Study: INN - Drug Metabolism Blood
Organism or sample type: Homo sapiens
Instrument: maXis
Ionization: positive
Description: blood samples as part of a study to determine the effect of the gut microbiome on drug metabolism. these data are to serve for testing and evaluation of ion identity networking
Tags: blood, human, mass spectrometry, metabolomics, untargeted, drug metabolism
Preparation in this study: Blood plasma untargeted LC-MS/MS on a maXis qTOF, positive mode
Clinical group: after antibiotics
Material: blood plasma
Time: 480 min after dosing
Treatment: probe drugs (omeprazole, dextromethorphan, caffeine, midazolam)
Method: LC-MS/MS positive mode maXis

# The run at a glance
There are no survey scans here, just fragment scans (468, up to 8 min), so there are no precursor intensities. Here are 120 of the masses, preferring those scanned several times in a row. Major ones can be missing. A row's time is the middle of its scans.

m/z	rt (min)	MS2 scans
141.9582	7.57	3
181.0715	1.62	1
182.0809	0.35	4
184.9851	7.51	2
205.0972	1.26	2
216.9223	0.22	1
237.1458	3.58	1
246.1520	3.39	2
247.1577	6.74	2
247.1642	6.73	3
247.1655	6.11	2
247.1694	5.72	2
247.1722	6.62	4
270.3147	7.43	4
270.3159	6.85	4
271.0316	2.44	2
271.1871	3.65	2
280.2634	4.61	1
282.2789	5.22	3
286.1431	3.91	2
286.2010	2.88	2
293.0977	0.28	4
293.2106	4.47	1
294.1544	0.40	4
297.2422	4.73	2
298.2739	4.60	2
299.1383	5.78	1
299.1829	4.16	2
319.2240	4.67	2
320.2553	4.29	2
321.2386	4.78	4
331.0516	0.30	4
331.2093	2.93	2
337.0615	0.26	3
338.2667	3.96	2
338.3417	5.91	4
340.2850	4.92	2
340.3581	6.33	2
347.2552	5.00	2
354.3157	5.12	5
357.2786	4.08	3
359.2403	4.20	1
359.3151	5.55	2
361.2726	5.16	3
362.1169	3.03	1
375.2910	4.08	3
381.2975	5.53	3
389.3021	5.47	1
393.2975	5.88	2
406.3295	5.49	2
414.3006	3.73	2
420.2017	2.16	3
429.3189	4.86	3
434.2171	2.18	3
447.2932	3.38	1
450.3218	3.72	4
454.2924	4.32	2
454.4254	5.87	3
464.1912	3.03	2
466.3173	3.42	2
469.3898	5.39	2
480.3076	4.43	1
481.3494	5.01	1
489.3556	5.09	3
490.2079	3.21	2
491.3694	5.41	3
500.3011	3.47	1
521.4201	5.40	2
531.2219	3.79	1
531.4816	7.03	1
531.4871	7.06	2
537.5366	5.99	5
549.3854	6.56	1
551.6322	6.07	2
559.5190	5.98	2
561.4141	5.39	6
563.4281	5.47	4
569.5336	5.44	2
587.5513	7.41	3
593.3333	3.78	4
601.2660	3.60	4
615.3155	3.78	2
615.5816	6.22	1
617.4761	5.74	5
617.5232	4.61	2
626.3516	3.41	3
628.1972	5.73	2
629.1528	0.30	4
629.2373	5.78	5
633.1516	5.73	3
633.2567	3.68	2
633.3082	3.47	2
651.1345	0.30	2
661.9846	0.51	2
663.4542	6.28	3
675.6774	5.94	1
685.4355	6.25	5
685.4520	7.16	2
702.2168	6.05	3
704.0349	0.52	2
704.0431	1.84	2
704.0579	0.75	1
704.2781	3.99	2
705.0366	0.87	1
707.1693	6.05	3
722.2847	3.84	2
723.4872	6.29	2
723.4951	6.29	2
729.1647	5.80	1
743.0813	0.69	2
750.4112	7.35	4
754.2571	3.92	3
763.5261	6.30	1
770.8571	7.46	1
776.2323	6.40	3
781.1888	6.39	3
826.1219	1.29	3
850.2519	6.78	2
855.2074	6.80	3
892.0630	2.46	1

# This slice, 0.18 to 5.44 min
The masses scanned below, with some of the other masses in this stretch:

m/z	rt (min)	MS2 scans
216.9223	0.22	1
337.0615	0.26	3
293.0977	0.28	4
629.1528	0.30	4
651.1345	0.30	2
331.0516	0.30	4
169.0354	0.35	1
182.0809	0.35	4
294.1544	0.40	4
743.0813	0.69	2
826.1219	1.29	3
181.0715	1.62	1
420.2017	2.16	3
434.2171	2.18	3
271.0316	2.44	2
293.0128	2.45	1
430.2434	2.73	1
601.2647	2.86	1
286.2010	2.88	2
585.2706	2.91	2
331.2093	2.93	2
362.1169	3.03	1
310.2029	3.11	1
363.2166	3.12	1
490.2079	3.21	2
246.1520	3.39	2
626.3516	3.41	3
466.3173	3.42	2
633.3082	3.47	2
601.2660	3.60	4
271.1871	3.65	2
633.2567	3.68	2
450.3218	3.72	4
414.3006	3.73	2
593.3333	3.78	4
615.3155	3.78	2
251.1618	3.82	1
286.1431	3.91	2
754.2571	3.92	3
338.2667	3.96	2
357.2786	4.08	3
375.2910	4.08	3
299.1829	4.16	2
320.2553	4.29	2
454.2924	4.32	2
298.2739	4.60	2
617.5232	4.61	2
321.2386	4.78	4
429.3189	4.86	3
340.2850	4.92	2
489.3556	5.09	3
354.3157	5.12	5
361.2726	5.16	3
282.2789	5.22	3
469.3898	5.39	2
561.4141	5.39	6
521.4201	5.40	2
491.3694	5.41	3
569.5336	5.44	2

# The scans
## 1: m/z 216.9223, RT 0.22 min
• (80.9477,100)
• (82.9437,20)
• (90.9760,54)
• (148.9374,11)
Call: Probably not a sample metabolite as such: salt cluster ion, C2O2ClF3Na3+. Estimated probability 0.97.

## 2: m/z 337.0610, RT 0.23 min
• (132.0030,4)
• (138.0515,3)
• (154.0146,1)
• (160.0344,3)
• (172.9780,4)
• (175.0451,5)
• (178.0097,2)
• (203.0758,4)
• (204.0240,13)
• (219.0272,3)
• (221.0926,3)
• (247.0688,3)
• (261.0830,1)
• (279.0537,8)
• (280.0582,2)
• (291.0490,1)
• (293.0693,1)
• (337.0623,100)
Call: Tentative formulas, best first: C13H13N4O5S+ 0.16. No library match.

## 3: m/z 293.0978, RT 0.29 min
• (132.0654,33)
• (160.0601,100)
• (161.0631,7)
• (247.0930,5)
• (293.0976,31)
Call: EDTA, C10H16N2O8, [M+H]+, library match (level 2). SMILES O=C(O)CN(CCN(CC(=O)O)CC(=O)O)CC(=O)O.
Peaks: 293.0976 = C10H17N2O8+ precursor; 247.0930 = C9H15N2O6+ (CH2O2 lost); 160.0601 = C6H10NO4+ (*CCN(CC(=O)O)CC(=O)O); 132.0654 = C5H10NO3+

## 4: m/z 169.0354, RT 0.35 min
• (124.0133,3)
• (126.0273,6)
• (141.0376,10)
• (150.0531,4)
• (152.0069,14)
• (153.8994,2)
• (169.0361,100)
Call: Ion formula C5H5N4O3+; adduct and structure open. This scan alone may not settle the call.

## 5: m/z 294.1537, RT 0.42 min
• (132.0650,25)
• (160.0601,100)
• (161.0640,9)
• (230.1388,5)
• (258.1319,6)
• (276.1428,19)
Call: C12H24NO7+; most likely C12H23NO7 as [M+H]+. No structure assigned. Estimated probability 0.77.
Peaks: 276.1428 = C12H22NO6+ (H2O lost); 258.1319 = C12H20NO5+ (2 H2O lost); 230.1388 = C11H20NO4+ (CH2O2 + H2O lost); 160.0601 = C6H10NO4+; 132.0650 = C5H10NO3+

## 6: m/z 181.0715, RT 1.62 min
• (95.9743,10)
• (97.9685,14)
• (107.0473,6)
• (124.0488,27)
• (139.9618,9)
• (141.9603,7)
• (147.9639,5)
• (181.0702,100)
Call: Ion formula C7H9N4O2+; adduct and structure open. This scan alone may not settle the call.

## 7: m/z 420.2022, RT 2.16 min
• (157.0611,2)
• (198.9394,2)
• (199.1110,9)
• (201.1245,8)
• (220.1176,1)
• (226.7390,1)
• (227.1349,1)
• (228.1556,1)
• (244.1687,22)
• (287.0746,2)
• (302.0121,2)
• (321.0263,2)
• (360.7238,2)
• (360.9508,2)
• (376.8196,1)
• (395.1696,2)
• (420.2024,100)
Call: [M+H]+ of C22H29NO7; a weak lead is O=C(O)C1OC(Oc2ccc3c(c2)C24CCCCC2C(C3)NCC4)C(O)C(O)C1O or something close to it. This scan alone may not settle the call. Estimated probability 0.52.
Peaks: 420.2024 = C22H30NO7+ precursor; 244.1687 = C16H22NO+; 220.1176 = C9H18NO5+; 199.1110 = C14H15O+

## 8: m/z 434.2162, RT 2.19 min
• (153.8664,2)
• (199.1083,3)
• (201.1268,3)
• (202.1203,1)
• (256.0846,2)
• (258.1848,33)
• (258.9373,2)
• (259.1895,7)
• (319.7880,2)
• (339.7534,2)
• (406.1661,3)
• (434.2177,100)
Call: [M+H]+ of C23H31NO7; a weak lead is dextrorphan O-glucuronide, CN1CCC23CCCCC2C1Cc1ccc(OC2OC(C(=O)O)C(O)C(O)C2O)cc13 or something close to it. Estimated probability 0.65.
Peaks: 434.2177 = C23H32NO7+ precursor; 258.1848 = C17H24NO+; 256.0846 = C11H14NO6+; 201.1268 = C14H17O+

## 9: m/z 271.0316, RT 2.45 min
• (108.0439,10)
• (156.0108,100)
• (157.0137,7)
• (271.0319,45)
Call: [M+H]+, C9H10N4O2S2, Cc1nnc(NS(=O)(=O)c2ccc(N)cc2)s1, sulfamethizole [level 2].
Peaks: 271.0319 = C9H11N4O2S2+ precursor; 156.0108 = C6H6NO2S+ (*S(=O)(=O)c1ccc(N)cc1); 108.0439 = C6H6NO+

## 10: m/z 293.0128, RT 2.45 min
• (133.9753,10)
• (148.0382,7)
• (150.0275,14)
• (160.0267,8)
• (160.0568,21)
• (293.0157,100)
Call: Comes out with scan 9, and the two masses fit one molecule, C9H10N4O2S2, as [M+H]+ there and [M+Na]+ here. That would make the ion C9H10N4NaO2S2+.

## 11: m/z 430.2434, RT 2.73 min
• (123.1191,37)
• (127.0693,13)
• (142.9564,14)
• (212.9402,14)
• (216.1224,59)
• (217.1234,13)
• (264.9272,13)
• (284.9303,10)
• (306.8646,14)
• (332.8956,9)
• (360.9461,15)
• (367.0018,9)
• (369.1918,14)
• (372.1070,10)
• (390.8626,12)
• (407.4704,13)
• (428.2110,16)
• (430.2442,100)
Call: Best ion formula, uncertain: C21H36NO8+. This scan alone may not settle the call.

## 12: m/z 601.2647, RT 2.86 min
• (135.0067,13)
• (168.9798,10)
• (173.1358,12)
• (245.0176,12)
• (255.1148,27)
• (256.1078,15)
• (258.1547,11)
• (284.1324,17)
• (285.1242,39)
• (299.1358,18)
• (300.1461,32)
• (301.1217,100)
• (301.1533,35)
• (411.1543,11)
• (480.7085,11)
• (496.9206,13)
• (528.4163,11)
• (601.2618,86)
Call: C33H37N4O7+; most likely C33H36N4O7 as [M+H]+. No structure assigned. This scan alone may not settle the call. Estimated probability 0.86.
Peaks: 601.2618 = C33H37N4O7+ precursor; 256.1078 = C14H14N3O2+

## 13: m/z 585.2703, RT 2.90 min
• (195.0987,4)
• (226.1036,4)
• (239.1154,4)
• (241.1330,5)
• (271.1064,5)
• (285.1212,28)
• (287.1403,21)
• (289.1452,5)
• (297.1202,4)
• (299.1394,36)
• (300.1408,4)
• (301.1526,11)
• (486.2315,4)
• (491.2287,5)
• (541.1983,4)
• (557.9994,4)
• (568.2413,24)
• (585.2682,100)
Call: Best ion formula, uncertain: C33H37N4O6+. Estimated probability 0.84.
Possible structures for C33H36N4O6 [M+H]+ (probability): C=Cc1c(Cc2[nH]c(C=C3NC(=O)C(CCC(=O)O)=C3C)c(C)c2C=C)[nH]c(C=C2NC(=O)C(CCC(=O)O)=C2C)c1C, p=0.06; C=Cc1c(Cc2[nH]c(C=C3NC(=O)C(C)=C3CCC(=O)O)c(C)c2C=C)[nH]c(C=C2NC(=O)C(C)=C2CCC(=O)O)c1C, p=0.05; C=CC1=C(C)C(=O)NC1=Cc1[nH]c(Cc2[nH]c(C=C3NC(=O)C(C)=C3C=C)c(C)c2CCC(=O)O)c(CCC(=O)O)c1C, p=0.04; not listed, p=0.85
Peaks: 585.2682 = C33H37N4O6+ precursor; 568.2413 = C33H34N3O6+ (NH3 lost); 486.2315 = C30H32NO5+ (C3H5N3O lost); 299.1394 = C17H19N2O3+; 241.1330 = C15H17N2O+; 226.1036 = C6H16N3O6+; 195.0987 = C6H15N2O5+

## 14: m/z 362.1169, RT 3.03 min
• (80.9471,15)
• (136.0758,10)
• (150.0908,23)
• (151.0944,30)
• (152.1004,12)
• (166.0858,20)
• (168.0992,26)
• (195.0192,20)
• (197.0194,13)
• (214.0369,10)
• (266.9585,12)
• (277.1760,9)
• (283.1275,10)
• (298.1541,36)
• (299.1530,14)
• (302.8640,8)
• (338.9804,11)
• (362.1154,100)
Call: Likely Omeprazole sulfone, COc1ccc2nc(S(=O)(=O)Cc3ncc(C)c(OC)c3C)[nH]c2c1 or a close isomer (C17H19N3O4S, [M+H]+). Estimated probability 0.82.
Possible structures for C17H19N3O4S [M+H]+ (probability): Omeprazole sulfone, COc1ccc2nc(S(=O)(=O)Cc3ncc(C)c(OC)c3C)[nH]c2c1, p=0.34; COc1c(C)cnc(CS(=O)(=O)c2nc3ccccc3n2OC)c1C, p=0.05; COc1ccc2[nH]c(S(=O)Cc3ncc(C)c(OC)c3C)nc2c1O, p=0.04; not listed, p=0.57
Peaks: 362.1154 = C17H20N3O4S+ precursor; 298.1541 = C17H20N3O2+ (O2S lost); 166.0858 = C9H12NO2+; 150.0908 = C9H12NO+; 136.0758 = C8H10NO+

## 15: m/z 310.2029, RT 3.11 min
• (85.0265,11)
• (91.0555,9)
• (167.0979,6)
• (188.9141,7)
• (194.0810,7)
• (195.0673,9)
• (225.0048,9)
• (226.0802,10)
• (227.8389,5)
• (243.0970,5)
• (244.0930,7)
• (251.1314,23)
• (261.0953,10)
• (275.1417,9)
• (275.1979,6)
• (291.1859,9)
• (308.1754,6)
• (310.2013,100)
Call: Ion formula C17H28NO4+; adduct and structure open. This scan alone may not settle the call.

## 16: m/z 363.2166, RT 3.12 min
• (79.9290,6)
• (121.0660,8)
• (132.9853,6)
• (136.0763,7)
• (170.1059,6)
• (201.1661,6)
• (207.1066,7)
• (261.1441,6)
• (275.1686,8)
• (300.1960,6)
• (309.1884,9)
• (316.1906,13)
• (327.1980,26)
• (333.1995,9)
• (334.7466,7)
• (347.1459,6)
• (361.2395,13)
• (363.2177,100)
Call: Ion formula C21H31O5+; adduct and structure open. This scan alone may not settle the call.

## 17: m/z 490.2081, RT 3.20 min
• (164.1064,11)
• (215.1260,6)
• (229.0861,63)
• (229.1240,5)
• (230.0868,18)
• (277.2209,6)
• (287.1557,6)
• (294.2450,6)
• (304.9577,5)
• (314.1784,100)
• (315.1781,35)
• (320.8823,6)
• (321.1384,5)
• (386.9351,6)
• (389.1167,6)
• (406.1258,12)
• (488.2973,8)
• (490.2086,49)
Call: C25H32NO9+; most likely C25H31NO9 as [M+H]+. No structure assigned. This scan alone may not settle the call. Estimated probability 0.81.
Possible structures for C25H31NO9 [M+H]+ (probability): COc1cc(C=CC=CC=CC(=O)N2CCCCC2)ccc1OC1OC(C(=O)O)C(O)C(O)C1O (in silico), p=0.10; not listed, p=0.90
Peaks: 490.2086 = C25H32NO9+ precursor; 229.1240 = C15H17O2+; 229.0861 = C14H13O3+; 215.1260 = C11H19O4+; 164.1064 = C10H14NO+

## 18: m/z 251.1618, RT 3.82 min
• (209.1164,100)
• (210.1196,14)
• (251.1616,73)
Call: Ion formula C13H24NaO3+; adduct and structure open. Another ion of the same compound would help confirm this. Estimated probability 0.93.
Peaks: 251.1616 = C13H24NaO3+ precursor; 209.1164 = C10H18NaO3+ (C3H6 lost)

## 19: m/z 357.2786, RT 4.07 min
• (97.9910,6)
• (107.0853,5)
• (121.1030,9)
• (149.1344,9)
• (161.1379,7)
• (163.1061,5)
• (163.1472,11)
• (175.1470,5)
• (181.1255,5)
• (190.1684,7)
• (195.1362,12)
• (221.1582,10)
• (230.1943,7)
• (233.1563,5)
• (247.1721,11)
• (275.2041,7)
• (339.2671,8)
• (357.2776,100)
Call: Ion formula C24H37O2+; adduct and structure open. Estimated probability 0.91.
Peaks: 357.2776 = C24H37O2+ precursor; 339.2671 = C24H35O+ (H2O lost); 247.1721 = C16H23O2+; 233.1563 = C15H21O2+; 195.1362 = C12H19O2+; 175.1470 = C13H19+; 163.1472 = C12H19+; 149.1344 = C11H17+; 121.1030 = C9H13+; 107.0853 = C8H11+

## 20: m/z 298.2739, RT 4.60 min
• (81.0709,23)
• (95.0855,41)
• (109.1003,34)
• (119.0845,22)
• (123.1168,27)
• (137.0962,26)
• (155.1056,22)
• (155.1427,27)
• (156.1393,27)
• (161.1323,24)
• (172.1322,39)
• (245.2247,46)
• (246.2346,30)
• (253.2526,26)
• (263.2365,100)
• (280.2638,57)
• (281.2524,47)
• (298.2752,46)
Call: Ion formula C18H36NO2+; adduct and structure open. Estimated probability 0.99.
Possible structures for C18H35NO2 [M+H]+ (probability): 8-(3-octyloxiran-2-yl)octanamide, CCCCCCCCC1OC1CCCCCCCC(N)=O, p=0.10; not listed, p=0.90
Peaks: 298.2752 = C18H36NO2+ precursor; 280.2638 = C18H34NO+ (H2O lost); 263.2365 = C18H31O+ (H2O + NH3 lost); 253.2526 = C17H33O+ (CH3NO lost); 245.2247 = C18H29+ (2 H2O + NH3 lost); 172.1322 = C9H18NO2+; 161.1323 = C12H17+; 156.1393 = C9H18NO+; 155.1427 = C10H19O+; 155.1056 = C9H15O2+; 137.0962 = C9H13O+; 123.1168 = C9H15+; 119.0845 = C9H11+; 109.1003 = C8H13+; 95.0855 = C7H11+; 81.0709 = C6H9+

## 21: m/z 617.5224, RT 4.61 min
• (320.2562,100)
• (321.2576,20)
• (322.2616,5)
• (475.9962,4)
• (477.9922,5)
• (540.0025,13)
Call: Ion formula C36H70N2NaO4+; adduct and structure open. Estimated probability 0.96.

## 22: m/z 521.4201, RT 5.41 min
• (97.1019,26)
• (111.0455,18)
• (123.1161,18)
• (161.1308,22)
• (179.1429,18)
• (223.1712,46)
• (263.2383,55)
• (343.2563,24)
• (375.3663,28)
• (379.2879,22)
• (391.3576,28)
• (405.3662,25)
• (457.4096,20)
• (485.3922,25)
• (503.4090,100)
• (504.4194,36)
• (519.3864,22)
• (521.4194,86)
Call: Best ion formula, uncertain: C32H57O5+. Estimated probability 0.54.
Peaks: 521.4194 = C32H57O5+ precursor; 503.4090 = C32H55O4+ (H2O lost); 457.4096 = C31H53O2+ (CH2O2 + H2O lost); 391.3576 = C26H47O2+; 379.2879 = C23H39O4+; 375.3663 = C26H47O+; 263.2383 = C18H31O+; 223.1712 = C14H23O2+; 179.1429 = C12H19O+; 161.1308 = C12H17+; 123.1161 = C9H15+; 111.0455 = C6H7O2+; 97.1019 = C7H13+

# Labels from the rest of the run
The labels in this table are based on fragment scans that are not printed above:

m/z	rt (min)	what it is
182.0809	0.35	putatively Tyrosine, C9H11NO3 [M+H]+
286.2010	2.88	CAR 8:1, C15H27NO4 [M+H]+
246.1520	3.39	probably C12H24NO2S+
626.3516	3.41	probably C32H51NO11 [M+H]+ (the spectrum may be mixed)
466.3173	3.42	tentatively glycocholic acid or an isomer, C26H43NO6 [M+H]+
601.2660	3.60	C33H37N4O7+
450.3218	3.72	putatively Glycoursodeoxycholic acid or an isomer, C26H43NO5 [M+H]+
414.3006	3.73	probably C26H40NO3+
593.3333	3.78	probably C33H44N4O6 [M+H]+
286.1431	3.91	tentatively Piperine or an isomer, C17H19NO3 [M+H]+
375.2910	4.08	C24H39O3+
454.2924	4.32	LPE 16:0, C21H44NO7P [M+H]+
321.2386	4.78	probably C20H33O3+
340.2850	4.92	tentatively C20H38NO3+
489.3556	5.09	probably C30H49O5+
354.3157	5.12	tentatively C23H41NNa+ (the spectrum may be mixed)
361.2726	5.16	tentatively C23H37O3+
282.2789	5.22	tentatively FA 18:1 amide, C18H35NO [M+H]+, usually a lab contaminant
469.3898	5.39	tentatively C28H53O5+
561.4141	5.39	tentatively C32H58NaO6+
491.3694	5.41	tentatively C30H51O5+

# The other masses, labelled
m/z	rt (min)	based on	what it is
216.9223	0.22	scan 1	probably a salt cluster ion
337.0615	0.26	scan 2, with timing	probably [M+2Na-H]+ of the molecule that gives 293.0977 (putatively EDTA), usually a lab contaminant
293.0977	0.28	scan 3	putatively EDTA, C10H16N2O8 [M+H]+, usually a lab contaminant
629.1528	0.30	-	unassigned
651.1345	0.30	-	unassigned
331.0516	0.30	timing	probably [M+K]+ of the molecule that gives 293.0977 (putatively EDTA), usually a lab contaminant
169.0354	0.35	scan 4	probably C5H5N4O3+
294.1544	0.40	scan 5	probably C12H23NO7 [M+H]+
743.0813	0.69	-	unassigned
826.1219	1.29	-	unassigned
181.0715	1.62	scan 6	probably C7H9N4O2+
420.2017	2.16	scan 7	tentatively O=C(O)C1OC(Oc2ccc3c(c2)C24CCCCC2C(C3)NCC4)C(O)C(O)C1O or an isomer, C22H29NO7 [M+H]+
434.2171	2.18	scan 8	tentatively dextrorphan O-glucuronide or an isomer, C23H31NO7 [M+H]+
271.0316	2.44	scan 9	putatively sulfamethizole, C9H10N4O2S2 [M+H]+, often an added standard
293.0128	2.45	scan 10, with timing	probably [M+Na]+ of the molecule that gives 271.0316 (putatively sulfamethizole), often an added standard
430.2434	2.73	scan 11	tentatively C21H36NO8+
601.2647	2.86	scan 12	probably C33H36N4O7 [M+H]+
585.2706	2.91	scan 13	tentatively C33H37N4O6+
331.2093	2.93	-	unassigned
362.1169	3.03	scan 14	likely Omeprazole sulfone or an isomer, C17H19N3O4S [M+H]+
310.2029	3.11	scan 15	probably C17H28NO4+
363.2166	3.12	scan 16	probably C21H31O5+
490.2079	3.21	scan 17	probably C25H31NO9 [M+H]+
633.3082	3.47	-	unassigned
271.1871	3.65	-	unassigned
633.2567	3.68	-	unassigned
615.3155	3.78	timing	probably [M+Na]+ of the molecule that gives 593.3333 (C33H44N4O6)
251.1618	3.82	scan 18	probably C13H24NaO3+
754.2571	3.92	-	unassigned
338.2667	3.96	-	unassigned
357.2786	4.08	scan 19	C24H37O2+
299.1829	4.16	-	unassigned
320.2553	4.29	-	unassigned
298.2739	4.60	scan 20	C18H36NO2+
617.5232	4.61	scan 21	C36H70N2NaO4+
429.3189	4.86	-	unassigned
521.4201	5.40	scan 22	tentatively C32H57O5+
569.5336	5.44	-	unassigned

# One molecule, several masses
- At 0.28 min, 3 masses probably come from one molecule, putatively EDTA (C10H16N2O8), usually a lab contaminant: 293.0977 [M+H]+, 331.0516 [M+K]+ and 337.0615 [M+2Na-H]+.
- At 2.44 min, 2 masses probably come from one molecule, putatively sulfamethizole (C9H10N4O2S2), often an added standard: 271.0316 [M+H]+ and 293.0128 [M+Na]+.
- At 3.78 min, 2 masses probably come from one molecule, C33H44N4O6: 593.3333 [M+H]+ and 615.3155 [M+Na]+.